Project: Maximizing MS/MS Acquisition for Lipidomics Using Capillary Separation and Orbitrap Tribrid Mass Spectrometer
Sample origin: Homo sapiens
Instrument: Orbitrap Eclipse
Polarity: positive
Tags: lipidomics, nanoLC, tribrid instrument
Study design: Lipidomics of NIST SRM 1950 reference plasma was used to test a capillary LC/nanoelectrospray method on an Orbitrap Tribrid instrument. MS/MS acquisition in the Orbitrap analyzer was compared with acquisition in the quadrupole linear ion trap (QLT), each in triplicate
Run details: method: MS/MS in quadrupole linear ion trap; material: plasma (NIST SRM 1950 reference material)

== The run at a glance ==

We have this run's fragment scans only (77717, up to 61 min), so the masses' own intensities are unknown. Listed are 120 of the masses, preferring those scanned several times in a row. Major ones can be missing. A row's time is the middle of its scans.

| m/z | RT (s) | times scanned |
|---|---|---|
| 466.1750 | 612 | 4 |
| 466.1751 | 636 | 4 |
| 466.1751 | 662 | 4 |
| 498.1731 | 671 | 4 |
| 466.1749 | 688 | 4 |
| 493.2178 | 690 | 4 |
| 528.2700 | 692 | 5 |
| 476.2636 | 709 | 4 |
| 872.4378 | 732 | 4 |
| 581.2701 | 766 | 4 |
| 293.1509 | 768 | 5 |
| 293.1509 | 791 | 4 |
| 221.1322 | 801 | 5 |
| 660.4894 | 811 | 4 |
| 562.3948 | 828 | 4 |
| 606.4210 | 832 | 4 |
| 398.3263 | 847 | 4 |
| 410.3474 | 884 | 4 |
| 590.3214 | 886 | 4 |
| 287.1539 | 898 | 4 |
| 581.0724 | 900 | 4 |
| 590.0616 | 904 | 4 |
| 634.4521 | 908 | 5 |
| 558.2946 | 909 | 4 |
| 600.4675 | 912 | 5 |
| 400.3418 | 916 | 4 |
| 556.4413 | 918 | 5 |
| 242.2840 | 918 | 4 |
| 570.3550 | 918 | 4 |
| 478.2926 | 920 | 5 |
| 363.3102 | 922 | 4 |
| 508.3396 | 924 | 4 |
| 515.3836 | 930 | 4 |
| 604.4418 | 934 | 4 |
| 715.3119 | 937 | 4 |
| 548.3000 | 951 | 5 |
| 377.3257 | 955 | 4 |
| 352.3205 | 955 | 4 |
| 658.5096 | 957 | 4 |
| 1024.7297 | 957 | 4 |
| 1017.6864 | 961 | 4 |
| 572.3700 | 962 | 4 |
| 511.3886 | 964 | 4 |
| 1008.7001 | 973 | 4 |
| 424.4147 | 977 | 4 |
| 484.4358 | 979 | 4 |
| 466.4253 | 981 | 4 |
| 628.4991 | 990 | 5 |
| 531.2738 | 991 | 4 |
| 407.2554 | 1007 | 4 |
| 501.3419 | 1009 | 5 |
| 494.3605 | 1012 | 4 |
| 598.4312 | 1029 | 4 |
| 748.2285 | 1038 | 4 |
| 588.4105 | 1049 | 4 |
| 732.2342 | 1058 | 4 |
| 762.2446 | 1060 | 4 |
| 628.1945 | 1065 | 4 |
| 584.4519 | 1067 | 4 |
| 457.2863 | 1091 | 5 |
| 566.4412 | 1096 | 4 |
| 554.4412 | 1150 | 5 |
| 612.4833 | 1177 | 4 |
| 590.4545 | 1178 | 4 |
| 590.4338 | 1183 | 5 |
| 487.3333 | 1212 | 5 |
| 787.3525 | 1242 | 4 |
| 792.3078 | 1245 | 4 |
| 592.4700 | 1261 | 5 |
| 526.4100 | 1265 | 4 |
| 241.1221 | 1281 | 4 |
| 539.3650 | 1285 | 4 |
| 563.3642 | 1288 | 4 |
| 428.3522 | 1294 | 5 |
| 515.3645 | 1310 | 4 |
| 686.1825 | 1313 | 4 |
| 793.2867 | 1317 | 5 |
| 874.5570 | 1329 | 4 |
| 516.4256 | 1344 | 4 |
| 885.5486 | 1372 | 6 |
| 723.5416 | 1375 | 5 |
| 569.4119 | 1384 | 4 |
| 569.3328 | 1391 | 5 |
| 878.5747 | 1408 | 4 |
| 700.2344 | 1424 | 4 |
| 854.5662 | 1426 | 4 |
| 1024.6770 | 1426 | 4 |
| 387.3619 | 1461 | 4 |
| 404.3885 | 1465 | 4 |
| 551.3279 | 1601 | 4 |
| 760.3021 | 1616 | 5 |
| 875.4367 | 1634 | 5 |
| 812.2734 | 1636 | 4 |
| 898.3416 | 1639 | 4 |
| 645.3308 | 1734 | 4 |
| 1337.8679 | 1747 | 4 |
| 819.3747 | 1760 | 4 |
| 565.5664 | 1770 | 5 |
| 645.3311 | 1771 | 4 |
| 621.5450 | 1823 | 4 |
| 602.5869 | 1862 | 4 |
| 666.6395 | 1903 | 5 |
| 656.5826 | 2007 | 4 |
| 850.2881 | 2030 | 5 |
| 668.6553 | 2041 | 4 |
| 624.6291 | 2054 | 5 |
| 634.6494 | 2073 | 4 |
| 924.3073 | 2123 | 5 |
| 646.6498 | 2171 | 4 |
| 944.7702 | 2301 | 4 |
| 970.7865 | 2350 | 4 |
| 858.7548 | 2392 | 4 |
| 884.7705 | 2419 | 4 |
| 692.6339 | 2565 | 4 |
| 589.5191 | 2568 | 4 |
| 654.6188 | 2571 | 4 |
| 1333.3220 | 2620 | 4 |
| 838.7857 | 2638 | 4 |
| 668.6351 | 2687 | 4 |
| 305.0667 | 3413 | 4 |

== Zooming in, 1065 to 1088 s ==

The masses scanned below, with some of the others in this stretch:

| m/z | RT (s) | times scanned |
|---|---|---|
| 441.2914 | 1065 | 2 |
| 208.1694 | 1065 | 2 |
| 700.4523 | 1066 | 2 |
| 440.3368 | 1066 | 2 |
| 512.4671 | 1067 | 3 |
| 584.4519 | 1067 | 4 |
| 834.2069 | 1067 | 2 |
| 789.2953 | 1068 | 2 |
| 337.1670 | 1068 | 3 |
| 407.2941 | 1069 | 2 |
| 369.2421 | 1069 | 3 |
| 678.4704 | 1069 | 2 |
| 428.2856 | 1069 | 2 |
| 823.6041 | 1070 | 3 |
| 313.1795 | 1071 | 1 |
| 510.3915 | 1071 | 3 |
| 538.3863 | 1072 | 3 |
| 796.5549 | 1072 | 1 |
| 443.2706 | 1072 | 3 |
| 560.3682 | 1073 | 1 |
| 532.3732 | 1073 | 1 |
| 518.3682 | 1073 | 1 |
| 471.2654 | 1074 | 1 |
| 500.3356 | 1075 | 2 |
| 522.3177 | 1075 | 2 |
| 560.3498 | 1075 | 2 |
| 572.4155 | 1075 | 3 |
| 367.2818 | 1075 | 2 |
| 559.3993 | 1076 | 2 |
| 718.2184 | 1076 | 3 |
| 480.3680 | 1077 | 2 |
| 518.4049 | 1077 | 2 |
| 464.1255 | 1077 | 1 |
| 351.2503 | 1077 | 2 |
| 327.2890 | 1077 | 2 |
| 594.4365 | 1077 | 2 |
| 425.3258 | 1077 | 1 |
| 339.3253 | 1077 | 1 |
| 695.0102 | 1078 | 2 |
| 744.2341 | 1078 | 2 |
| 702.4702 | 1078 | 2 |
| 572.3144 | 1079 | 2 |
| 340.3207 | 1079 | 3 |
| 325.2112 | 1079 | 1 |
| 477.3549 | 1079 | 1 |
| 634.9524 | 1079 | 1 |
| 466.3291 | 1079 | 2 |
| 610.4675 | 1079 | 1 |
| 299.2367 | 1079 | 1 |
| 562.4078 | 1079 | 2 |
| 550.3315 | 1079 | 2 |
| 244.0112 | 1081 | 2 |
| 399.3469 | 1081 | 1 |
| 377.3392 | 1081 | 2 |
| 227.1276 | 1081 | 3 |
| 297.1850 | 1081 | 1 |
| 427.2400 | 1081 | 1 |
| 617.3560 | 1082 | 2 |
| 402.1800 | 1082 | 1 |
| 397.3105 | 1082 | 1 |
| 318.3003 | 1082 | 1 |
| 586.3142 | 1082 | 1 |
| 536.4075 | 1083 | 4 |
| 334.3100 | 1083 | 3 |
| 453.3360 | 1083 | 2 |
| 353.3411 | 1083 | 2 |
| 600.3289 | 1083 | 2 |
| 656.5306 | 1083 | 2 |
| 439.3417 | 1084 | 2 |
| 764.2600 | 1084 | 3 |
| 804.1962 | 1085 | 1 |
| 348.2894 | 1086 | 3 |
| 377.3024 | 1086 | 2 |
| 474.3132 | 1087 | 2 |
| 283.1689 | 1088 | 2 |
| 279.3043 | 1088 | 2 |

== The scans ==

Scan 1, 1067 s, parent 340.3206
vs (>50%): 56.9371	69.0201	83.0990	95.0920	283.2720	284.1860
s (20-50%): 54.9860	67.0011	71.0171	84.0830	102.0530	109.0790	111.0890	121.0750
Ion formula probably C21H42NO2+. Much of the strong signal is not assigned to this ion.

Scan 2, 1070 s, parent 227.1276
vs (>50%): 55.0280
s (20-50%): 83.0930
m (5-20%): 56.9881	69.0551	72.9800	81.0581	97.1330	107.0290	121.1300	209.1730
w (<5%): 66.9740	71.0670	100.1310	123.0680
The ion is C12H19O4+. This scan alone may not settle the call. Much of the strong signal is not assigned to this ion.

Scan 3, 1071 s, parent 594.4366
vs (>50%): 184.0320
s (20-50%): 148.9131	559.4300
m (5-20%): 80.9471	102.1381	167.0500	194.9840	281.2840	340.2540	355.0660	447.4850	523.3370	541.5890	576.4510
Ion formula probably C34H60NO7+. This scan alone may not settle the call.

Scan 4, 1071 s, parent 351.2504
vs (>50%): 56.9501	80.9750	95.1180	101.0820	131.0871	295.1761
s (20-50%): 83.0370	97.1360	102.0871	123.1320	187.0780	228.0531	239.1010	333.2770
Unassigned.

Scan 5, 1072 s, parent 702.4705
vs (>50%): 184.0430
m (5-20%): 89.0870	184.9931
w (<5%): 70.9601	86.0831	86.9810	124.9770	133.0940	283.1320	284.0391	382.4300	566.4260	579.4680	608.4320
C37H69NO9P+; most likely C37H70NO10P as [M+H-H2O]+. No structure assigned. This scan alone may not settle the call. (p = 0.70)

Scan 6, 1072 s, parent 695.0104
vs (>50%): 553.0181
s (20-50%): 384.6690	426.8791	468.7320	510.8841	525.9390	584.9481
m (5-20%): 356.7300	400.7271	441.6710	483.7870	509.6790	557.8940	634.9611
Likely inorganic or metal-containing ion. (p = 0.65)

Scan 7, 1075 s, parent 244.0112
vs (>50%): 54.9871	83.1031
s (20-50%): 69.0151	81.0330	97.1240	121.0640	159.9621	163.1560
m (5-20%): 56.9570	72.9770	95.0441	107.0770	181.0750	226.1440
Not annotated.

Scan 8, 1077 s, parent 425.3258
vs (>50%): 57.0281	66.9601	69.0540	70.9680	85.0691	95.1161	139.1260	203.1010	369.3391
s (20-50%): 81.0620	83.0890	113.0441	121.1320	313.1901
Ion formula probably C25H45O5+. This scan alone may not settle the call. Much of the strong signal is not assigned to this ion.

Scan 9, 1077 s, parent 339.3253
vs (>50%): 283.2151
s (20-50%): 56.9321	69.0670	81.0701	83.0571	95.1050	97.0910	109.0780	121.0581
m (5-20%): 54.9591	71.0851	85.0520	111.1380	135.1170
Ion formula probably C22H43O2+. This scan alone may not settle the call. Much of the strong signal is not assigned to this ion.

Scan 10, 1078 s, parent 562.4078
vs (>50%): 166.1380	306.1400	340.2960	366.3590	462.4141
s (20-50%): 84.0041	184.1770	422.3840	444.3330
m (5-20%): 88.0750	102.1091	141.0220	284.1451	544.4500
The ion is C31H57NNaO6+. This scan alone may not settle the call.

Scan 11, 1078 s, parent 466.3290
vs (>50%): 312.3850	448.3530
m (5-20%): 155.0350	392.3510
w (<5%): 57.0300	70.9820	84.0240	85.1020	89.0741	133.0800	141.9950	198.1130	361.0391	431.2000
The ion is C23H49NO6P+. This scan alone may not settle the call. Much of the strong signal is not assigned to this ion.

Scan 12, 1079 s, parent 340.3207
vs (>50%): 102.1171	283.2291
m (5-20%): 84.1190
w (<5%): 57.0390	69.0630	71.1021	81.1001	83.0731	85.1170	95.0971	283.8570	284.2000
The ion is C21H42NO2+. This scan alone may not settle the call. Much of the strong signal is not assigned to this ion.

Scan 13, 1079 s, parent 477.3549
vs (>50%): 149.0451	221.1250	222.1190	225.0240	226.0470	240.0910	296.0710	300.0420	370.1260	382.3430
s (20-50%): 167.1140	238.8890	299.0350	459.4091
Unknown.

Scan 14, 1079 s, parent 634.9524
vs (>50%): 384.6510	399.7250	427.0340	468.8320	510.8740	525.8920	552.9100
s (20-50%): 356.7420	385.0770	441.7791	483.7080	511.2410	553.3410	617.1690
Likely inorganic or metal-containing ion. (p = 0.65)

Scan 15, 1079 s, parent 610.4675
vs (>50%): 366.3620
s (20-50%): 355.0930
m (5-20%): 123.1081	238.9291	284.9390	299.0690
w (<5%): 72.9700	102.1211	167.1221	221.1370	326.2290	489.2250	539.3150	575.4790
Ion formula probably C35H64NO7+. Much of the strong signal is not assigned to this ion.

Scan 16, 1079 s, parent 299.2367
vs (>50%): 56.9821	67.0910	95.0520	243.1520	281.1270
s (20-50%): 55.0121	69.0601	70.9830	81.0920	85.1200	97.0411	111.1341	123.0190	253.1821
No annotation.

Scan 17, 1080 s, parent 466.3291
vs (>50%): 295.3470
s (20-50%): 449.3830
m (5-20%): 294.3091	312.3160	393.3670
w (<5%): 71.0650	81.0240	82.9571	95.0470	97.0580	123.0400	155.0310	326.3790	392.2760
The ion is C23H49NO6P+. This scan alone may not settle the call.

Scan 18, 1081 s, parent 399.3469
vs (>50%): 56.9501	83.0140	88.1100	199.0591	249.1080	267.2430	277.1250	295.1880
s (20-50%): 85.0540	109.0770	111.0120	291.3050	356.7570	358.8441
Ion formula probably C24H47O4+. Much of the strong signal is not assigned to this ion.

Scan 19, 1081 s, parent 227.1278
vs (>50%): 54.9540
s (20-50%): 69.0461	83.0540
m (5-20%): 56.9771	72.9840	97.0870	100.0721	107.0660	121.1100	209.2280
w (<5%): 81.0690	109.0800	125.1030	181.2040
The ion is C12H19O4+. This scan alone may not settle the call. Much of the strong signal is not assigned to this ion.

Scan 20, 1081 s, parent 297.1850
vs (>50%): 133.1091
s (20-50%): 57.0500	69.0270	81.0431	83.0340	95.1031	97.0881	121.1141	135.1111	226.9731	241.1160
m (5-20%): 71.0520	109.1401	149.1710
Ion formula probably C20H25O2+. May be an in-source fragment. Much of the strong signal is not assigned to this ion.

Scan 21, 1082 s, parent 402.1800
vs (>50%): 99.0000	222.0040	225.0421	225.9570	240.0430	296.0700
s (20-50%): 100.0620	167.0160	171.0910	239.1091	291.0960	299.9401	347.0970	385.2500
Unassigned.

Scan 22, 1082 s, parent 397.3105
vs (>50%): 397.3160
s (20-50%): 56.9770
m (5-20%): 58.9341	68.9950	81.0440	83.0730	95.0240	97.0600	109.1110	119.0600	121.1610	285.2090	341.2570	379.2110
Unassigned.

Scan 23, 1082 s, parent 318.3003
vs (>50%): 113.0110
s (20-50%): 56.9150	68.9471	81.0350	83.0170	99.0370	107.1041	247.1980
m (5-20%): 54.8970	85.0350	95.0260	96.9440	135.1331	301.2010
Ion formula probably C18H40NO3+.

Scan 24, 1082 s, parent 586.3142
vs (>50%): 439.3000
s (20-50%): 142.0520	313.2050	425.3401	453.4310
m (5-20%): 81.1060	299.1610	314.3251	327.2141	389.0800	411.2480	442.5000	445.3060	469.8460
Not annotated.

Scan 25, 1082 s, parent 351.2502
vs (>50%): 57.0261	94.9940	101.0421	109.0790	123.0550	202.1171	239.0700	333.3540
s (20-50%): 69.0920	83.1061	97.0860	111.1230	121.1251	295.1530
No confident match or formula.

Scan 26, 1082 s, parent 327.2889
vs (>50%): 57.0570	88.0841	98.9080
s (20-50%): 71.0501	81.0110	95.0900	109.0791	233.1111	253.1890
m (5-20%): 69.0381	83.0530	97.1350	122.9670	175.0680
No confident match or formula.

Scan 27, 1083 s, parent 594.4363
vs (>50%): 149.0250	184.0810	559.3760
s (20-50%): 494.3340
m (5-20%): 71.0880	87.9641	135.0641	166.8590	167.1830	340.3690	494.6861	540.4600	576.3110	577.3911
Ion formula probably C34H60NO7+. (p = 0.81).
Annotated peaks:
  135.0641: C5H11O4+
  184.0810: C5H14NO6+

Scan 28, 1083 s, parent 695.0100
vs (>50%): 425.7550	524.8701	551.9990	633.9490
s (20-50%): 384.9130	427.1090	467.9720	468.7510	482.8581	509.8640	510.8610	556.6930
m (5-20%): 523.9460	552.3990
Likely inorganic or metal-containing ion. (p = 0.65)

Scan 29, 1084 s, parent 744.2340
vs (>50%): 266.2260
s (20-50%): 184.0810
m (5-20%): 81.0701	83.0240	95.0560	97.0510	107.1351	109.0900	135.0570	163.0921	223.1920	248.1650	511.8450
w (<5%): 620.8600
Not annotated.

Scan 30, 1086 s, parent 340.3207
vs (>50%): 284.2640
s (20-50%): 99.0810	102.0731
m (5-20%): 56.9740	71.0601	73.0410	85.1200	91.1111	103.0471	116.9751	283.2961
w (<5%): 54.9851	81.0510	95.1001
The ion is C21H42NO2+. This scan alone may not settle the call. Much of the strong signal is not assigned to this ion.

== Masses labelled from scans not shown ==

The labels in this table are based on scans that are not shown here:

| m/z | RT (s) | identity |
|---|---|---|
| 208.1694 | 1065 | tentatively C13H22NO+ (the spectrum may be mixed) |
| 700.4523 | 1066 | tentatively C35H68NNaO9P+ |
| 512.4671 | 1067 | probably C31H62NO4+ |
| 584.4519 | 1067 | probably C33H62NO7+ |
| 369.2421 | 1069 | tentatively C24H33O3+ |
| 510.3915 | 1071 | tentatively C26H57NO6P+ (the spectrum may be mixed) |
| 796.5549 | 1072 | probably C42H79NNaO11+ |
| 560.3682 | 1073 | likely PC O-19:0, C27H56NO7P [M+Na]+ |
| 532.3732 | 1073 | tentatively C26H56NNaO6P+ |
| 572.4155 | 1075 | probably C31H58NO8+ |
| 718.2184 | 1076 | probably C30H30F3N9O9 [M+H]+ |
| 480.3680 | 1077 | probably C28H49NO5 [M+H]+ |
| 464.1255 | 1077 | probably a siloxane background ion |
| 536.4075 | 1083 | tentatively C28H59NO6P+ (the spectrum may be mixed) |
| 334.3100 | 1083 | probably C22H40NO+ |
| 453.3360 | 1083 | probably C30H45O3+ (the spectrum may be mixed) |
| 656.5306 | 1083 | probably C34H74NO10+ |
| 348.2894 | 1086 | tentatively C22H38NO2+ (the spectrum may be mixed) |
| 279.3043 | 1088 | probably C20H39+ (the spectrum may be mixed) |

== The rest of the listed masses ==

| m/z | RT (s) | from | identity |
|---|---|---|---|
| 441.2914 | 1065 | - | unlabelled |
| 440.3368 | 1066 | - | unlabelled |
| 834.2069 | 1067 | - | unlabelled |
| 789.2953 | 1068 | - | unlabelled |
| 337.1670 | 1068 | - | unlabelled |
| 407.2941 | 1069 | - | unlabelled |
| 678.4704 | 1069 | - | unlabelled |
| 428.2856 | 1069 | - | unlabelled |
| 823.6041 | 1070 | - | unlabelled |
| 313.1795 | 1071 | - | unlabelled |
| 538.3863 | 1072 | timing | probably [M+H]+ of the molecule that gives 560.3682 (likely PC O-19:0) |
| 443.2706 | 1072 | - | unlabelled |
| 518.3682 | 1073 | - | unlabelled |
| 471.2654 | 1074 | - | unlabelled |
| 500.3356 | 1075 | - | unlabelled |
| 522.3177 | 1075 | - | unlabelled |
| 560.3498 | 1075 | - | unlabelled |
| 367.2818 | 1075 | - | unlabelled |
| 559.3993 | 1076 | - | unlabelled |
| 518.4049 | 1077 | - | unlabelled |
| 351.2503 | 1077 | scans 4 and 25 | unlabelled |
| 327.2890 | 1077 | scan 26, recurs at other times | unlabelled (perhaps background, or a peak's tail) |
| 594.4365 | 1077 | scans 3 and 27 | tentatively C34H60NO7+ |
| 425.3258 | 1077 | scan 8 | tentatively C25H45O5+ (the spectrum may be mixed) |
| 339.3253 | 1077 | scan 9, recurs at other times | tentatively C22H43O2+ (the spectrum may be mixed) (perhaps background, or a peak's tail) |
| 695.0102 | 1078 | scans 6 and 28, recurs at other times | probably an inorganic or metal-containing ion (perhaps background, or a peak's tail) |
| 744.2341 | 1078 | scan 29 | unlabelled |
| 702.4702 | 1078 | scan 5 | probably C37H70NO10P [M+H-H2O]+ |
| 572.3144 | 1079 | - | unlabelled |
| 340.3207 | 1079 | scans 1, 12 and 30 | tentatively C21H42NO2+ (the spectrum may be mixed) |
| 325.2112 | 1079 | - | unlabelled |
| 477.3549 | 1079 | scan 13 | unlabelled |
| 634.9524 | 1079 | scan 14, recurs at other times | probably an inorganic or metal-containing ion (perhaps background, or a peak's tail) |
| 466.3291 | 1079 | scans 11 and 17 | probably C23H49NO6P+ (the spectrum may be mixed) |
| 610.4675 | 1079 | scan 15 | tentatively C35H64NO7+ (the spectrum may be mixed) |
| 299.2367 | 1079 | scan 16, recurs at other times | unlabelled (perhaps background, or a peak's tail) |
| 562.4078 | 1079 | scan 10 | probably C31H57NNaO6+ |
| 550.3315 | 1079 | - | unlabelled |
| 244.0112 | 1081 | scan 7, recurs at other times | unlabelled (perhaps background, or a peak's tail) |
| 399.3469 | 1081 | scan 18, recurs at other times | tentatively C24H47O4+ (the spectrum may be mixed) (perhaps background, or a peak's tail) |
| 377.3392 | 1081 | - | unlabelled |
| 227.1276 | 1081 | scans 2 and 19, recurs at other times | probably C12H19O4+ (the spectrum may be mixed) (perhaps background, or a peak's tail) |
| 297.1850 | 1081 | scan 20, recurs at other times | tentatively C20H25O2+ (the spectrum may be mixed) (perhaps background, or a peak's tail) |
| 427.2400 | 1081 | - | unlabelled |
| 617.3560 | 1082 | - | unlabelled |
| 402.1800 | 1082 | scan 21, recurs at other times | unlabelled (perhaps background, or a peak's tail) |
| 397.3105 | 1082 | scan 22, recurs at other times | unlabelled (perhaps background, or a peak's tail) |
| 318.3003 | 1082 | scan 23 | tentatively C18H40NO3+ |
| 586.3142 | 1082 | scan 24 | unlabelled |
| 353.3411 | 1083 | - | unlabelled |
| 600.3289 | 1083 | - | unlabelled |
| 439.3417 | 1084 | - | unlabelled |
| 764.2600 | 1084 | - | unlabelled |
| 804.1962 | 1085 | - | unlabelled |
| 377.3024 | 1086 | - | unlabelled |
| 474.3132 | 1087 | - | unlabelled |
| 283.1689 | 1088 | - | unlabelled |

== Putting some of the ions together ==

- At 1073 s, 2 masses probably come from one molecule, likely PC O-19:0 (C27H56NO7P): 560.3682 [M+Na]+ and 538.3863 [M+H]+.